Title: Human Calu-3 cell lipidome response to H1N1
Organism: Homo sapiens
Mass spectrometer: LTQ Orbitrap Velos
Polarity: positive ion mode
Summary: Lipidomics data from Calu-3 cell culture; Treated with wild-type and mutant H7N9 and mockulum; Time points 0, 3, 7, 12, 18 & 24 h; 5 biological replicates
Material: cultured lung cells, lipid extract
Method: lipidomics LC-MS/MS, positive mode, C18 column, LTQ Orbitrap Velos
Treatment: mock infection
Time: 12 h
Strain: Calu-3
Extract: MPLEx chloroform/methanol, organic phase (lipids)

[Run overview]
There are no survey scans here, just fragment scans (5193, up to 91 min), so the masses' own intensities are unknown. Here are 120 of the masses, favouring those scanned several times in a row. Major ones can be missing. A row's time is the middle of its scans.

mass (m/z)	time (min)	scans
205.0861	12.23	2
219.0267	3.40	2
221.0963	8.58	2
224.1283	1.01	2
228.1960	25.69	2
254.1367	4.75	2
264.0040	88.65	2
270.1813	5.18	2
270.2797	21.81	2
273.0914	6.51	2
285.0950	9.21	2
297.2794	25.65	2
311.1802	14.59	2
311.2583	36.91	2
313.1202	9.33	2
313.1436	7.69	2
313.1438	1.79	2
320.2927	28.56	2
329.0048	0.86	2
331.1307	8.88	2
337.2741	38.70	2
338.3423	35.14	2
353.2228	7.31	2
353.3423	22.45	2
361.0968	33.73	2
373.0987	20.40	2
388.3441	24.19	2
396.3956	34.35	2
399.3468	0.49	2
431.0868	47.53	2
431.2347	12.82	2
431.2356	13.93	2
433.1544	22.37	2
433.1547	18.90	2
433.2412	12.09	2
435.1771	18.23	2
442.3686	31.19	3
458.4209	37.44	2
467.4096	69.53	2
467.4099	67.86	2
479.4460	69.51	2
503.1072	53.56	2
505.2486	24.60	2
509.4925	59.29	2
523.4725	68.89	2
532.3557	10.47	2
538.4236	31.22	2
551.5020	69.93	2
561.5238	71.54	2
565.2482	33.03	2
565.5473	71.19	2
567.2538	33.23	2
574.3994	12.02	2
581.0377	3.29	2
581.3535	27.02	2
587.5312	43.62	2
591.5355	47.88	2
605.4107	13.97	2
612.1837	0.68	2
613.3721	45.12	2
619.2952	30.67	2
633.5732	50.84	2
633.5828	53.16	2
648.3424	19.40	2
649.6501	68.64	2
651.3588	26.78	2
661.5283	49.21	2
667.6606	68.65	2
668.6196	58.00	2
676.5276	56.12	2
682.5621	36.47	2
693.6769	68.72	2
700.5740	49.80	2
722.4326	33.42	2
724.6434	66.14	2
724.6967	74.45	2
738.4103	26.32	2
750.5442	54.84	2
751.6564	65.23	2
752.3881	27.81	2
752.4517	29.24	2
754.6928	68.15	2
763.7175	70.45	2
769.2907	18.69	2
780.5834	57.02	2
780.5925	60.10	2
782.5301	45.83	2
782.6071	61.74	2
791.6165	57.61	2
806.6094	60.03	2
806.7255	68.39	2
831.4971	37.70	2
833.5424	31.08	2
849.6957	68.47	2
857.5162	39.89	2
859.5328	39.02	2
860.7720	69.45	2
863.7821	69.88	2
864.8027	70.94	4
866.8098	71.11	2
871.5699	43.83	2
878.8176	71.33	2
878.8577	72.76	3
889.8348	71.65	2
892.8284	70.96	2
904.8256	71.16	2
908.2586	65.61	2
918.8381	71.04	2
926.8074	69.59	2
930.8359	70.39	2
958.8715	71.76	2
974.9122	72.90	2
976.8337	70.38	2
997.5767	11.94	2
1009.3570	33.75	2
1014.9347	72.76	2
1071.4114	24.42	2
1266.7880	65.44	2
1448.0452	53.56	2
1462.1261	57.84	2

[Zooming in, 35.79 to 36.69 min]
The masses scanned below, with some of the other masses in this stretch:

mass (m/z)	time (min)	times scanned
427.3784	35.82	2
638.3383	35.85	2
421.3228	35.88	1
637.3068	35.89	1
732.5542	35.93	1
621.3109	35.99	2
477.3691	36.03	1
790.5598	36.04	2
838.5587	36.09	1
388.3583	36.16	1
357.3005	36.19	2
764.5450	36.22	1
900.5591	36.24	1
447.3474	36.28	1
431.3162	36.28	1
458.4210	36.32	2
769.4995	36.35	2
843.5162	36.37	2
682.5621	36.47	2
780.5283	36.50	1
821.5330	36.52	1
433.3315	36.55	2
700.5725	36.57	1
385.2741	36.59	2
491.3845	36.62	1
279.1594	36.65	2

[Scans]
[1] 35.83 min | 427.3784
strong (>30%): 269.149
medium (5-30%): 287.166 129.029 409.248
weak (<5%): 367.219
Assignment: Ion formula C26H51O4+; adduct and structure open. This scan alone may not settle the call. Much of the strong signal is not assigned to this ion.

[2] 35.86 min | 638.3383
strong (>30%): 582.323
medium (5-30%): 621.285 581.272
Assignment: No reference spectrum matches. Formula candidates: C29H52NO14+, score 0.10.

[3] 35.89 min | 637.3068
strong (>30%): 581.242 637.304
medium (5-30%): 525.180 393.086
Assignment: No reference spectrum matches. Formula candidates: C29H49O15+, score 0.88. If right, neutral C29H48O15, [M+H]+. If C29H49O15+: assigned ions: 581.242 C25H41O15+, 525.180 C21H33O15+, 393.086 C11H21O15+. Losses from the precursor: C4H8 to 581.242.

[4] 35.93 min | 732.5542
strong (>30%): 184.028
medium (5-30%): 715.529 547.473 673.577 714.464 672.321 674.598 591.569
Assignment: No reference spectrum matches. Formula candidates: C40H79NO8P+, score 0.54. If right, neutral C40H78NO8P, [M+H]+. If C40H79NO8P+: fragments: 715.529 C40H76O8P+, 591.569 C39H75O3+, 547.473 C35H63O4+. Losses from the precursor: NH3 to 715.529.

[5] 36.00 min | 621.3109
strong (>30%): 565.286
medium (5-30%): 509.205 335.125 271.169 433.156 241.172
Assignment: Likely formula C33H50O7P2 ([M+H]+, ion C33H51O7P2+). This scan alone may not settle the call.
Annotated peaks:
m/z 271.169 C18H23O2+
m/z 433.156 C19H31O7P2+
m/z 565.286 C30H47O6P2+ (loss of C3H4O)
Possible structures for C33H50O7P2 [M+H]+ (probability):
CC(C)(C)c1ccc(OP2OCC3(CO2)COP(=O)(Oc2ccc(C(C)(C)C)cc2C(C)(C)C)OC3)c(C(C)(C)C)c1 29%
CC(C)(C)c1ccc(OP2(=O)OCC3(CO2)COP(=O)(c2ccc(C(C)(C)C)cc2C(C)(C)C)OC3)c(C(C)(C)C)c1 (in silico) 3%
none of these 68%

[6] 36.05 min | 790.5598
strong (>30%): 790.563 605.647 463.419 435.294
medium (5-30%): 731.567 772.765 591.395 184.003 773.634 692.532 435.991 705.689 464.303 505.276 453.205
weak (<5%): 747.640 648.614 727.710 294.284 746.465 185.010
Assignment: Ion formula C42H81NO10P+; adduct and structure open. This scan alone may not settle the call.

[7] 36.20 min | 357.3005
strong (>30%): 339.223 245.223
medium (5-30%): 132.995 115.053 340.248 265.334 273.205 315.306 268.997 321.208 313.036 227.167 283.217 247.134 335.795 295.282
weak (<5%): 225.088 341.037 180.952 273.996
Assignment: Ion formula probably C21H41O4+. This scan alone may not settle the call. Much of the strong signal is not assigned to this ion.

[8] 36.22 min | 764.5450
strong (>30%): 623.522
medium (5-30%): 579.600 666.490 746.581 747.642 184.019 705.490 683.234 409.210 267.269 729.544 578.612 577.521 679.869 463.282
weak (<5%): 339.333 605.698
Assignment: Ion formula probably C40H79NO10P+.

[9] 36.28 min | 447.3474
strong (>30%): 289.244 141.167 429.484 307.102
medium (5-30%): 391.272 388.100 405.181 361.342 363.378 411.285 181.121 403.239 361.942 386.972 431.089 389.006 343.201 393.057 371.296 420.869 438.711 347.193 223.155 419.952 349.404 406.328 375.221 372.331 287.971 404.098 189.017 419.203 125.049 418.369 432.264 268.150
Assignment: Ion formula C28H47O4+; adduct and structure open. This scan alone may not settle the call.

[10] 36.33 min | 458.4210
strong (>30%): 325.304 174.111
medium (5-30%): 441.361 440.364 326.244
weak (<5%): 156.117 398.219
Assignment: Ion formula C27H56NO4+; adduct and structure open. This scan alone may not settle the call.

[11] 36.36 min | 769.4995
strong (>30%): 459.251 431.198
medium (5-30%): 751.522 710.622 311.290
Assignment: Likely formula C40H75O10P ([M+Na]+, ion C40H75NaO10P+). Likely class: Glycerophospholipids. This scan alone may not settle the call.
Annotated peaks:
m/z 459.251 C23H40O7P+

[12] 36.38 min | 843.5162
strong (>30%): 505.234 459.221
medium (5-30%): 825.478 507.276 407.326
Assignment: Ion formula probably C46H77NaO10P+.

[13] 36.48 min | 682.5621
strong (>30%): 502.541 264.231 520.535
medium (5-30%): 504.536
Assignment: Likely inorganic or metal-containing ion.

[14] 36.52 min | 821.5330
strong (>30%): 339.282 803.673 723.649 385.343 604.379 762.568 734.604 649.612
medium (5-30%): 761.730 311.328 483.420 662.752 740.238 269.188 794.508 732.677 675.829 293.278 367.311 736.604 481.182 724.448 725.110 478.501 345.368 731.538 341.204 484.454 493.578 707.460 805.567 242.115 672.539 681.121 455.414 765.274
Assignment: Ion formula probably C46H78O10P+.

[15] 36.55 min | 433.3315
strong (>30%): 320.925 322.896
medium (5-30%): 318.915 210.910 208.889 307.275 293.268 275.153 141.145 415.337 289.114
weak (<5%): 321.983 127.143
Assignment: Ion formula probably C27H45O4+. This ion alone may not settle the call. Much of the strong signal is not assigned to this ion.

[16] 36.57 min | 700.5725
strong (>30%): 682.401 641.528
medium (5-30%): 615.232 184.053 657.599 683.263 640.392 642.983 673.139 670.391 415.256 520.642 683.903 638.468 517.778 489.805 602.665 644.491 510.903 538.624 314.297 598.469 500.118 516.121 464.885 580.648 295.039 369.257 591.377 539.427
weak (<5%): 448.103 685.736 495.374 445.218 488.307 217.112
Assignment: Ion formula C40H78NO8+; adduct and structure open. This scan alone may not settle the call. Much of the strong signal is not assigned to this ion.

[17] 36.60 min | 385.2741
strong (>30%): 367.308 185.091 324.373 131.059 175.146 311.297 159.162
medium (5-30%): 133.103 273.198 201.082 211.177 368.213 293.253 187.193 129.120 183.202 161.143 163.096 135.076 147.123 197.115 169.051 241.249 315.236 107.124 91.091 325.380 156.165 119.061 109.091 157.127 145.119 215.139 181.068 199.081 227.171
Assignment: Ion formula C25H37O3+; adduct and structure open. This scan alone may not settle the call. Much of the strong signal is not assigned to this ion.

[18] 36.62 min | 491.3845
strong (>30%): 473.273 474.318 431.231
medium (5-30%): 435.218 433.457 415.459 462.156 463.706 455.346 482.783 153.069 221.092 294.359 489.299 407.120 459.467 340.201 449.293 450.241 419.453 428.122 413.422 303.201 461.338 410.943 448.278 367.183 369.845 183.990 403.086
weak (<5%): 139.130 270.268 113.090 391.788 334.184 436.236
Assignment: Ion formula probably C29H51N2O4+. This scan alone may not settle the call. Much of the strong signal is not assigned to this ion.

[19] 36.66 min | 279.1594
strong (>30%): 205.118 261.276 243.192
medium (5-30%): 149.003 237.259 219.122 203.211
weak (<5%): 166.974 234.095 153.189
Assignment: Ion formula C16H23O4+; adduct and structure open. This scan alone may not settle the call. Much of the strong signal is not assigned to this ion.

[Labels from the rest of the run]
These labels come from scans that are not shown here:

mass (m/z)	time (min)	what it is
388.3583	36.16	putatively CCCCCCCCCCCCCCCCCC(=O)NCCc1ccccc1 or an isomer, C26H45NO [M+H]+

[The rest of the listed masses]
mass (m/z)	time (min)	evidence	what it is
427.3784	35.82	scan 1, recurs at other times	probably C26H51O4+ (the spectrum may be mixed) (perhaps background, or a peak's tail)
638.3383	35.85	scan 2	unassigned
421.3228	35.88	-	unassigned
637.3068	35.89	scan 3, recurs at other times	unassigned (perhaps background, or a peak's tail)
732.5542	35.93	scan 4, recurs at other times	unassigned (perhaps background, or a peak's tail)
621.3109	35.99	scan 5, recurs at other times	probably C33H50O7P2 [M+H]+ (perhaps background, or a peak's tail)
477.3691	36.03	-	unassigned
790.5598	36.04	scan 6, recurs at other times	probably C42H81NO10P+ (perhaps background, or a peak's tail)
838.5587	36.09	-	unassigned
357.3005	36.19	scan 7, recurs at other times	tentatively C21H41O4+ (the spectrum may be mixed) (perhaps background, or a peak's tail)
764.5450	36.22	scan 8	tentatively C40H79NO10P+
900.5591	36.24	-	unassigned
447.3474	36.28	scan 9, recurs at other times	probably C28H47O4+ (perhaps background, or a peak's tail)
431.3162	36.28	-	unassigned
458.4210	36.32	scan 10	probably C27H56NO4+
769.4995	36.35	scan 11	probably C40H75O10P [M+Na]+
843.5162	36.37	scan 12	tentatively C46H77NaO10P+
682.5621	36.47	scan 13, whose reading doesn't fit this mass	unassigned
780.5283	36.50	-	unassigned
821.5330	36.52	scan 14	tentatively C46H78O10P+
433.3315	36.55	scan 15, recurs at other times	tentatively C27H45O4+ (the spectrum may be mixed) (perhaps background, or a peak's tail)
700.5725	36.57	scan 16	probably C40H78NO8+ (the spectrum may be mixed)
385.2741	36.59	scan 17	probably C25H37O3+ (the spectrum may be mixed)
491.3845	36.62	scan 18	tentatively C29H51N2O4+ (the spectrum may be mixed)
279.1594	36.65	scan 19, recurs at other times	probably C16H23O4+ (the spectrum may be mixed) (perhaps background, or a peak's tail)